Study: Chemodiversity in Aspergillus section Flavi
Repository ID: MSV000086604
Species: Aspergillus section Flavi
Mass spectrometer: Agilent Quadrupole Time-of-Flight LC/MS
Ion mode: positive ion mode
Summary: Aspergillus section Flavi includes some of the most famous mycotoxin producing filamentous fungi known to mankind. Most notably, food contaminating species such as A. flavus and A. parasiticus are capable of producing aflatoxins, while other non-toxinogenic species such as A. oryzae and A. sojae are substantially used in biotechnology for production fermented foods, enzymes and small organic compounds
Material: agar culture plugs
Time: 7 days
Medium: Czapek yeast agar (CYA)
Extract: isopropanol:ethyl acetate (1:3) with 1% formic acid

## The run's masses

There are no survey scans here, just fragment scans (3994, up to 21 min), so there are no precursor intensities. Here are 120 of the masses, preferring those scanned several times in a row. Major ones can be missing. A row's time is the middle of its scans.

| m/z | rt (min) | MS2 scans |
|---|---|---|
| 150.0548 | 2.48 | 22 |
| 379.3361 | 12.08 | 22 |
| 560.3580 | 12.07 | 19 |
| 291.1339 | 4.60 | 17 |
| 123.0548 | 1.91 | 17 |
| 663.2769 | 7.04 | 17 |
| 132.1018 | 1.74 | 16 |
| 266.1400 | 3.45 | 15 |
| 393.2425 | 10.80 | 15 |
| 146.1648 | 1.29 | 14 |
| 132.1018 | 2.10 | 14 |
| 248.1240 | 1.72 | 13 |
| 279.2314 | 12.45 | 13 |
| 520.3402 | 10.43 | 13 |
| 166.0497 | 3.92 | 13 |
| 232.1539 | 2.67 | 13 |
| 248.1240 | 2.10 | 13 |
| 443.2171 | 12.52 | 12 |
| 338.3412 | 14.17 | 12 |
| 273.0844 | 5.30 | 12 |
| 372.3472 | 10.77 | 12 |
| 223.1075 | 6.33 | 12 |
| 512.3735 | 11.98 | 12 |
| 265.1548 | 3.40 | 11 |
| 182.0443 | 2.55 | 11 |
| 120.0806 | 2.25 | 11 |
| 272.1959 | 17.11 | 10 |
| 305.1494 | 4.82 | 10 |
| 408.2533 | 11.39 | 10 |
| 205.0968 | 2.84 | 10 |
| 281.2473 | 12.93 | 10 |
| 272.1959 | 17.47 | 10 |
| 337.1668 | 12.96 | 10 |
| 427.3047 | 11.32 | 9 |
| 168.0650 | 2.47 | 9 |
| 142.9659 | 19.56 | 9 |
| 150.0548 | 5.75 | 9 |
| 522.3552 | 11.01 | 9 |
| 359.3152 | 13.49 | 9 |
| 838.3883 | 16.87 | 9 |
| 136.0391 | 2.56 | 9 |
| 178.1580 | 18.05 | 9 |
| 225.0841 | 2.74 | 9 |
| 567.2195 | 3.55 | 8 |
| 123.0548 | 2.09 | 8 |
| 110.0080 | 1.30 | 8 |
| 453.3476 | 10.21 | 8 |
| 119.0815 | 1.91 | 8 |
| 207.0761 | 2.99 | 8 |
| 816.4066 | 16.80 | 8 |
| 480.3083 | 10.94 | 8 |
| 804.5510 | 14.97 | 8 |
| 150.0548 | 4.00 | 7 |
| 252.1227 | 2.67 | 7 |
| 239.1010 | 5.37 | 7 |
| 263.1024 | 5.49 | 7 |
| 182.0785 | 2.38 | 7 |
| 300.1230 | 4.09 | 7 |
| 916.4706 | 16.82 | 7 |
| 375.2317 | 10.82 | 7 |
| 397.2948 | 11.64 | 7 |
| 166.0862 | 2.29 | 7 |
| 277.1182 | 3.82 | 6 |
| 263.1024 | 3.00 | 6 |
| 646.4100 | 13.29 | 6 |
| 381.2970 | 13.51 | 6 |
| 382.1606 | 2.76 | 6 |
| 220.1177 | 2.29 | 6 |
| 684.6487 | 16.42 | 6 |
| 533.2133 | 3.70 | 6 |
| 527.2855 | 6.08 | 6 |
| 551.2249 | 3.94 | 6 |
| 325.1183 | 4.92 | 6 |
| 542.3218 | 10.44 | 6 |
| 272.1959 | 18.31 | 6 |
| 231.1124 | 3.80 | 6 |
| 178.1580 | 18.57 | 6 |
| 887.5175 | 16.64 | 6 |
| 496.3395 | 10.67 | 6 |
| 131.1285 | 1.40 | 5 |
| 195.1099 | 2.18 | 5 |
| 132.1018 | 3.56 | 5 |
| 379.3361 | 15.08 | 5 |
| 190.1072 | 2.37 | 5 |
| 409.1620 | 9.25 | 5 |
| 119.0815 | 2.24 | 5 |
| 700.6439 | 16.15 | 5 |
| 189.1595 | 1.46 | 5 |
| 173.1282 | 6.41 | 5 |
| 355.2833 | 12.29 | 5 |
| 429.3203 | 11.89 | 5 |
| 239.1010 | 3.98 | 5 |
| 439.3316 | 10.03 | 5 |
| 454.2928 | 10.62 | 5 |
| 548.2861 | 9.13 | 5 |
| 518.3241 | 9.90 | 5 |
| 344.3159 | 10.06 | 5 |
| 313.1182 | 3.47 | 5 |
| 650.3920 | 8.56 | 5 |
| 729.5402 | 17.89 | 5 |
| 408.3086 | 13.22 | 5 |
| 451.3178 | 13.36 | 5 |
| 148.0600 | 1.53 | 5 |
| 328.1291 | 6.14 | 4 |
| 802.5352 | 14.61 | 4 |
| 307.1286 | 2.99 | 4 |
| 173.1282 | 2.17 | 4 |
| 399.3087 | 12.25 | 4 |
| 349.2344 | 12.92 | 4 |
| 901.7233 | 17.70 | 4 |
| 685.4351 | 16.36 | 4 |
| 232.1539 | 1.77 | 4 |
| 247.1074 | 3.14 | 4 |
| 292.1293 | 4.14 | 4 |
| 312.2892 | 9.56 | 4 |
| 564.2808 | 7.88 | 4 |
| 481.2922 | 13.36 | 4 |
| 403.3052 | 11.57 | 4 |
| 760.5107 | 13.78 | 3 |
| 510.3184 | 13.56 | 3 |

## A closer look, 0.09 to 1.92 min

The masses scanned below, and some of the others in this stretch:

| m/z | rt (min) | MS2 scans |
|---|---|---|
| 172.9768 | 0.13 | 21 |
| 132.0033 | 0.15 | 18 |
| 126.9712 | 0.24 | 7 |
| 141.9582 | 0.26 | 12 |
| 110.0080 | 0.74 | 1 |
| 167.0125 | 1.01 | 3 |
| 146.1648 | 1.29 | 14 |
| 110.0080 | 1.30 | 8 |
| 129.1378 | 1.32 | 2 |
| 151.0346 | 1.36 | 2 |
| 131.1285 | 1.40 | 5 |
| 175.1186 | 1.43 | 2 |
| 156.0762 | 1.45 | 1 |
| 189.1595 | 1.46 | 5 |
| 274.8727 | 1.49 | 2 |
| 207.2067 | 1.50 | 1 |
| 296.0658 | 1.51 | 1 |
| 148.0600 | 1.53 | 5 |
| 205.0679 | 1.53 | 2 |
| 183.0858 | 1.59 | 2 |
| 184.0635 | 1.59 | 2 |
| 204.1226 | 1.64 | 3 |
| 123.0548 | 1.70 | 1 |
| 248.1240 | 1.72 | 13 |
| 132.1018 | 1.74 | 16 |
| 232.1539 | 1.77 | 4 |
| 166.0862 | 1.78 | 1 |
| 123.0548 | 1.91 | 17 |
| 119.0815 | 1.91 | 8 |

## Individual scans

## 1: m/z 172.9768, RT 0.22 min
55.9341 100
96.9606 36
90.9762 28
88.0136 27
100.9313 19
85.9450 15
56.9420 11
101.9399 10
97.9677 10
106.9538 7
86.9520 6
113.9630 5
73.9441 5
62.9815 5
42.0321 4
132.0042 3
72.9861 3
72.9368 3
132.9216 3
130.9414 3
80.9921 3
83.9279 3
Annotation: Likely inorganic or metal-containing ion. (p = 0.80)

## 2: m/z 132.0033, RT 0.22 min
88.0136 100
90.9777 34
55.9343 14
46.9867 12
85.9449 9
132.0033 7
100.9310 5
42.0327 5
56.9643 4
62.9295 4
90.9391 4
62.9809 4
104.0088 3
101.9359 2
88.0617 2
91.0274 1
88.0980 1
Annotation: Likely inorganic or metal-containing ion. This scan alone may not settle the call. (p = 0.78)

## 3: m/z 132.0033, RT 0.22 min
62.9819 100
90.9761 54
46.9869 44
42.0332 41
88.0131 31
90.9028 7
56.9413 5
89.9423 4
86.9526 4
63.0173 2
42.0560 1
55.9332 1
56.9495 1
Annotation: Likely inorganic or metal-containing ion. (p = 0.80)

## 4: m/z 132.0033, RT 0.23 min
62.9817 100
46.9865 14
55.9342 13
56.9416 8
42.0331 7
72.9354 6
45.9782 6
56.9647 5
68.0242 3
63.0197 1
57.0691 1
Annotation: Likely inorganic or metal-containing ion. (p = 0.80)

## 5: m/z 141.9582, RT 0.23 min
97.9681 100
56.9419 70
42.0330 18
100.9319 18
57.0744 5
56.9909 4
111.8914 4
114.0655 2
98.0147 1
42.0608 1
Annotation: Likely inorganic or metal-containing ion. (p = 0.80)

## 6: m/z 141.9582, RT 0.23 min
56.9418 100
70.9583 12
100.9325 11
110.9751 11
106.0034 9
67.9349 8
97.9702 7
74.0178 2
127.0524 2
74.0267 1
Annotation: Likely inorganic or metal-containing ion. (p = 0.80)

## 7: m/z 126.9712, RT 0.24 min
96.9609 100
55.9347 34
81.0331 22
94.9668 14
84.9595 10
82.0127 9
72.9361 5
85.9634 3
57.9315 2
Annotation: Likely inorganic or metal-containing ion. (p = 0.80)

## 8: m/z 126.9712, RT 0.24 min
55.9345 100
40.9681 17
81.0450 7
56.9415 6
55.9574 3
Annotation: Ion formula probably C3H5Cl2O+. This scan alone may not settle the call. Some main peaks are unassigned, so the spectrum may be mixed.

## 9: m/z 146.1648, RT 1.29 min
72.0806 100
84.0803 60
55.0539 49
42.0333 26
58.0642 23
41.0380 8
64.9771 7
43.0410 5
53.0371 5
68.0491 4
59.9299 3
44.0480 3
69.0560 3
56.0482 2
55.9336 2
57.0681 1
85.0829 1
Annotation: Neutral formula C7H19N3 ([M+H]+); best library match spermidine, SMILES NCCCCNCCCN.
Peaks: m/z 41.0380 C3H5+; m/z 42.0333 C2H4N+; m/z 55.0539 C4H7+; m/z 58.0642 C3H8N+; m/z 72.0806 C4H10N+

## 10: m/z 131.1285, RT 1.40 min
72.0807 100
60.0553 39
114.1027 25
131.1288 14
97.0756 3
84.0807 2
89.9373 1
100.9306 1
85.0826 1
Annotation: Agmatine, N=C(N)NCCCCN; C5H14N4, [M+H]+. No standard was run. (p = 0.95). Class: Organonitrogen compounds.
Peaks: m/z 72.0807 C4H10N+; m/z 114.1027 C5H12N3+; m/z 131.1288 precursor
Ranked candidates for C5H14N4 [M+H]+: Agmatine, N=C(N)NCCCCN: 0.95; not listed: 0.05

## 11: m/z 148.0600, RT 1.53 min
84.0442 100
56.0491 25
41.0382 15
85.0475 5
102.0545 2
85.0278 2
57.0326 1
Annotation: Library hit: glutamic acid; C5H9NO4; [M+H]+; NC(CCC(=O)O)C(=O)O.
Peaks: m/z 41.0382 C3H5+; m/z 56.0491 C3H6N+; m/z 84.0442 C4H6NO+; m/z 85.0278 C4H5O2+; m/z 102.0545 C4H8NO2+

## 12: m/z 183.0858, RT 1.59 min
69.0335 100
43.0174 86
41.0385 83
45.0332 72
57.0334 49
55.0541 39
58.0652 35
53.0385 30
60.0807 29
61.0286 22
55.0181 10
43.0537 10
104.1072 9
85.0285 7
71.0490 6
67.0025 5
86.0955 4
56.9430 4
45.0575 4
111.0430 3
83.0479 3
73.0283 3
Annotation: C6H14O6, [M+H]+: Mannitol or an isomer (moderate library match). OCC(O)C(O)C(O)C(O)CO.
Peaks: m/z 41.0385 C3H5+; m/z 43.0174 C2H3O+; m/z 43.0537 C3H7+; m/z 45.0332 C2H5O+; m/z 53.0385 C4H5+; m/z 55.0181 C3H3O+; m/z 55.0541 C4H7+; m/z 57.0334 C3H5O+; m/z 61.0286 C2H5O2+; m/z 69.0335 C4H5O+; m/z 71.0490 C4H7O+; m/z 73.0283 C3H5O2+; m/z 85.0285 C4H5O2+

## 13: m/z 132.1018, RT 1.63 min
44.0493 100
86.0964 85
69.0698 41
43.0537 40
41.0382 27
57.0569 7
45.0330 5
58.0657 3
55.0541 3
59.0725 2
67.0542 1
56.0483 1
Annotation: Tentatively Isoleucine, CCC(C)C(N)C(=O)O or a related isomer (C6H13NO2, [M+H]+). (p = 0.66).
Peaks: m/z 41.0382 C3H5+; m/z 43.0537 C3H7+; m/z 44.0493 C2H6N+; m/z 45.0330 C2H5O+; m/z 69.0698 C5H9+; m/z 86.0964 C5H12N+

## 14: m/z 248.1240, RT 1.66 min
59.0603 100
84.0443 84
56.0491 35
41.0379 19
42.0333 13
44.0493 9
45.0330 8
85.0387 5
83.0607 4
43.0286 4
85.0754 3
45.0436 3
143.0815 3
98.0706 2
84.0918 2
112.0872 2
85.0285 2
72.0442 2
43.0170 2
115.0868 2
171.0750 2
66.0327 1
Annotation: C9H18N3O5+; most likely C9H17N3O5 as [M+H]+. No structure assigned. (p = 0.71).
Peaks: m/z 41.0379 C3H5+; m/z 42.0333 C2H4N+; m/z 44.0493 C2H6N+; m/z 45.0330 C2H5O+; m/z 56.0491 C3H6N+; m/z 59.0603 C2H7N2+; m/z 83.0607 C4H7N2+; m/z 84.0443 C4H6NO+; m/z 85.0387 C3H5N2O+

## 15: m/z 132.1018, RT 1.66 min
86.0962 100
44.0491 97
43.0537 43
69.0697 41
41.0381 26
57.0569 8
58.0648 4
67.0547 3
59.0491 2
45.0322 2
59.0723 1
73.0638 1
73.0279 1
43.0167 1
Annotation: Tentatively Isoleucine, CCC(C)C(N)C(=O)O or a related isomer (C6H13NO2, [M+H]+). (p = 0.66). Class: Carboxylic acids and derivatives.
Peaks: m/z 41.0381 C3H5+; m/z 43.0537 C3H7+; m/z 44.0491 C2H6N+; m/z 58.0648 C3H8N+; m/z 69.0697 C5H9+; m/z 86.0962 C5H12N+

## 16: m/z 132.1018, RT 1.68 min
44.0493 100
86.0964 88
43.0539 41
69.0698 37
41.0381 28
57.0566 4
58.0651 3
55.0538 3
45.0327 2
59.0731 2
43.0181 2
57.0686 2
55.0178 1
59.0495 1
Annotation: Tentatively Isoleucine, CCC(C)C(N)C(=O)O or a related isomer (C6H13NO2, [M+H]+). (p = 0.66).
Peaks: m/z 41.0381 C3H5+; m/z 43.0539 C3H7+; m/z 44.0493 C2H6N+; m/z 69.0698 C5H9+; m/z 86.0964 C5H12N+

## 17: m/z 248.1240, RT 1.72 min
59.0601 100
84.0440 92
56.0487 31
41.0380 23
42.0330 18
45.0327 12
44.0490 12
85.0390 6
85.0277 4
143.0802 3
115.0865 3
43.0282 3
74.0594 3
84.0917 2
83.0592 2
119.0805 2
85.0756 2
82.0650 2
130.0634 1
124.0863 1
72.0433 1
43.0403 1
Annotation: C9H18N3O5+; most likely C9H17N3O5 as [M+H]+. No structure assigned. (p = 0.71).
Peaks: m/z 41.0380 C3H5+; m/z 42.0330 C2H4N+; m/z 44.0490 C2H6N+; m/z 45.0327 C2H5O+; m/z 56.0487 C3H6N+; m/z 59.0601 C2H7N2+; m/z 84.0440 C4H6NO+; m/z 85.0390 C3H5N2O+

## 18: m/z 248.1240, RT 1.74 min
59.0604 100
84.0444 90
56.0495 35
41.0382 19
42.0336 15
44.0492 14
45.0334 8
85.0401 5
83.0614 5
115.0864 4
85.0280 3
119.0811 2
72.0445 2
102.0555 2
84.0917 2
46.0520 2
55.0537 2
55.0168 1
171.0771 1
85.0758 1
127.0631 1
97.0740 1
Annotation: C9H18N3O5+; most likely C9H17N3O5 as [M+H]+. No structure assigned. (p = 0.71).
Peaks: m/z 41.0382 C3H5+; m/z 42.0336 C2H4N+; m/z 44.0492 C2H6N+; m/z 45.0334 C2H5O+; m/z 56.0495 C3H6N+; m/z 59.0604 C2H7N2+; m/z 84.0444 C4H6NO+; m/z 85.0401 C3H5N2O+; m/z 115.0864 C5H11N2O+

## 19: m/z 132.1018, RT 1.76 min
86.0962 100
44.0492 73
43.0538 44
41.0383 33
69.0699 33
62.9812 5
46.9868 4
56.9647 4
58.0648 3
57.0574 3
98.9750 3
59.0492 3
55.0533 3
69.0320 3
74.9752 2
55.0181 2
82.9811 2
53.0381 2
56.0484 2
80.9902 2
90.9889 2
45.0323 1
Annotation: Tentatively Isoleucine, CCC(C)C(N)C(=O)O or a related isomer (C6H13NO2, [M+H]+). (p = 0.65).
Peaks: m/z 41.0383 C3H5+; m/z 43.0538 C3H7+; m/z 44.0492 C2H6N+; m/z 69.0699 C5H9+; m/z 86.0962 C5H12N+

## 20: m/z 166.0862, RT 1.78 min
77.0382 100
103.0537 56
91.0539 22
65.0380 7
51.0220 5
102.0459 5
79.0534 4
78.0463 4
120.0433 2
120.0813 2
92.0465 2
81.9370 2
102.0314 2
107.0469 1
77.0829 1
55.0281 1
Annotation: C9H11NO2, seen as [M+H]+. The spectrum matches Phenylalanine, c1ccc(CC(N)C(=O)O)cc1 (MSI level 2).
Peaks: m/z 51.0220 C4H3+; m/z 65.0380 C5H5+; m/z 77.0382 C6H5+ phenyl; m/z 79.0534 C6H7+; m/z 91.0539 C7H7+ benzyl/tropylium; m/z 103.0537 C8H7+; m/z 120.0813 C8H10N+ phenylalanine immonium

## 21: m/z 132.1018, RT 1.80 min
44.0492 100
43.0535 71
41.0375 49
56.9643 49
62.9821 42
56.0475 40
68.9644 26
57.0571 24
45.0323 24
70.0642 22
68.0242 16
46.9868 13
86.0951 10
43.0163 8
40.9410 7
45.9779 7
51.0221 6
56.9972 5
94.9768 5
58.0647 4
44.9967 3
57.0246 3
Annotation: Tentatively Leucine, CC(C)CC(N)C(=O)O or a related isomer (C6H13NO2, [M+H]+). This scan alone may not settle the call. (p = 0.60).
Peaks: m/z 41.0375 C3H5+; m/z 43.0535 C3H7+; m/z 44.0492 C2H6N+; m/z 51.0221 C4H3+; m/z 56.9972 C2HO2+; m/z 58.0647 C3H8N+; m/z 70.0642 C4H8N+

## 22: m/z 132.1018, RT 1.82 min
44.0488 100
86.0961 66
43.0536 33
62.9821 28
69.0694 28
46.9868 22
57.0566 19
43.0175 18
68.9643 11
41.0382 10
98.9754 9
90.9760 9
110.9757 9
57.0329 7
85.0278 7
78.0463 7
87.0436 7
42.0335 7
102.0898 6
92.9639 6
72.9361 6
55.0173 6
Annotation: Tentatively Leucine, CC(C)CC(N)C(=O)O or a related isomer (C6H13NO2, [M+H]+). (p = 0.52).
Peaks: m/z 41.0382 C3H5+; m/z 42.0335 C2H4N+; m/z 43.0175 C2H3O+; m/z 43.0536 C3H7+; m/z 44.0488 C2H6N+; m/z 55.0173 C3H3O+; m/z 57.0329 C3H5O+; m/z 69.0694 C5H9+; m/z 86.0961 C5H12N+; m/z 87.0436 C4H7O2+

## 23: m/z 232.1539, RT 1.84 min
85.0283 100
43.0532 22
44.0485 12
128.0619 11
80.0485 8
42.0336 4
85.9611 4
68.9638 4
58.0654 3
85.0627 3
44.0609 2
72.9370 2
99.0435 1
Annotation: Composition C11H22NO4+; not identified further. (p = 1.00).
Peaks: m/z 42.0336 C2H4N+; m/z 43.0532 C3H7+; m/z 44.0485 C2H6N+; m/z 80.0485 C5H6N+; m/z 85.0283 C4H5O2+; m/z 128.0619 C10H8+•

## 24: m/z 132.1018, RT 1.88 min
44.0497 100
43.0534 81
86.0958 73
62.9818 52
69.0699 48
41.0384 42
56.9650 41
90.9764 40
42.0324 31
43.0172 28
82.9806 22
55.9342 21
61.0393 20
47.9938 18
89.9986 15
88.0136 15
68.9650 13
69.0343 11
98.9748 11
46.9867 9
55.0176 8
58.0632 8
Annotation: Tentatively Leucine, CC(C)CC(N)C(=O)O or a related isomer (C6H13NO2, [M+H]+). This scan alone may not settle the call. (p = 0.63).
Peaks: m/z 41.0384 C3H5+; m/z 43.0172 C2H3O+; m/z 43.0534 C3H7+; m/z 44.0497 C2H6N+; m/z 55.0176 C3H3O+; m/z 69.0343 C4H5O+; m/z 69.0699 C5H9+; m/z 86.0958 C5H12N+

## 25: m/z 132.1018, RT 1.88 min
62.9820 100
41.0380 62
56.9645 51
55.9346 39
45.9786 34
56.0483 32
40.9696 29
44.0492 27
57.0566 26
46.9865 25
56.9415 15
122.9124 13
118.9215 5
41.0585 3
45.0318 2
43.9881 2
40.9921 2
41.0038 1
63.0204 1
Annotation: C6H14NO2+; most likely C6H13NO2 as [M+H]+. No structure assigned. Some main peaks are unassigned, so the spectrum may be mixed.

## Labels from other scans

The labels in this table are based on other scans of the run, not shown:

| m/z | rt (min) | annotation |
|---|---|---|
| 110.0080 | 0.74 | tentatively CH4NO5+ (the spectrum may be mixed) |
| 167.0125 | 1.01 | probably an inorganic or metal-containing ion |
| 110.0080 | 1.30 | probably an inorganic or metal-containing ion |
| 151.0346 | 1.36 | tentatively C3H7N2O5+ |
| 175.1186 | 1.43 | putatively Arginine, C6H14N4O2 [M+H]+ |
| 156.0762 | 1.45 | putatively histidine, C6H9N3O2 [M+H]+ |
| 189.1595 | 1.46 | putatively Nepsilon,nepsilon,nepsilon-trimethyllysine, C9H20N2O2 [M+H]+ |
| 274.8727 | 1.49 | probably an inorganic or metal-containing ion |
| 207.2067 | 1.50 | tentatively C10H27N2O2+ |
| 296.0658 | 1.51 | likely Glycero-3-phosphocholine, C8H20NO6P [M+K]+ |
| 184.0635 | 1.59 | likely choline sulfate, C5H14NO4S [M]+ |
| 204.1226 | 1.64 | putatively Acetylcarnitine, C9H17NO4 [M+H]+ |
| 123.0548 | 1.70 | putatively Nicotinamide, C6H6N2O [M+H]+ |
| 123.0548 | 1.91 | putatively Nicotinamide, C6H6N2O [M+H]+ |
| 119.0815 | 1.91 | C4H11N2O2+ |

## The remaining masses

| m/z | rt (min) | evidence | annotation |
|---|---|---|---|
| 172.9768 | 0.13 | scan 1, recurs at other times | probably an inorganic or metal-containing ion (perhaps background, or a peak's tail) |
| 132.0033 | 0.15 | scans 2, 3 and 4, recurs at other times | probably an inorganic or metal-containing ion (perhaps background, or a peak's tail) |
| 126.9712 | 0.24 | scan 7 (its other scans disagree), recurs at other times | probably an inorganic or metal-containing ion (perhaps background, or a peak's tail) |
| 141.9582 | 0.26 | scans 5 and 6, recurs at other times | probably an inorganic or metal-containing ion (perhaps background, or a peak's tail) |
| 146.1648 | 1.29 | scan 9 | putatively spermidine, C7H19N3 [M+H]+ |
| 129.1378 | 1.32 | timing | probably [M+H-NH3]+ of the molecule that gives 146.1648 (putatively spermidine) |
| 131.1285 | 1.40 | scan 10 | Agmatine, C5H14N4 [M+H]+ |
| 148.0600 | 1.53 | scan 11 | putatively glutamic acid, C5H9NO4 [M+H]+ |
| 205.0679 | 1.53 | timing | probably [M+Na]+ of the molecule that gives 183.0858 (tentatively Mannitol or an isomer) |
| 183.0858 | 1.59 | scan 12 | tentatively Mannitol or an isomer, C6H14O6 [M+H]+ |
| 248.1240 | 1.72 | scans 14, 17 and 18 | probably C9H17N3O5 [M+H]+ |
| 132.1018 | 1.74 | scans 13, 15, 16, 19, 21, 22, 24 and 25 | tentatively Isoleucine or an isomer, C6H13NO2 [M+H]+ |
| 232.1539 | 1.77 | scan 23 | C11H22NO4+ |
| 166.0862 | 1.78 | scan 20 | putatively Phenylalanine, C9H11NO2 [M+H]+ |

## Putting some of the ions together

- At 1.29 min, 2 masses probably come from one molecule, putatively spermidine (C7H19N3): 146.1648 [M+H]+ and 129.1378 [M+H-NH3]+.
- At 1.59 min, 2 masses probably come from one molecule, tentatively Mannitol or an isomer (C6H14O6): 183.0858 [M+H]+ and 205.0679 [M+Na]+.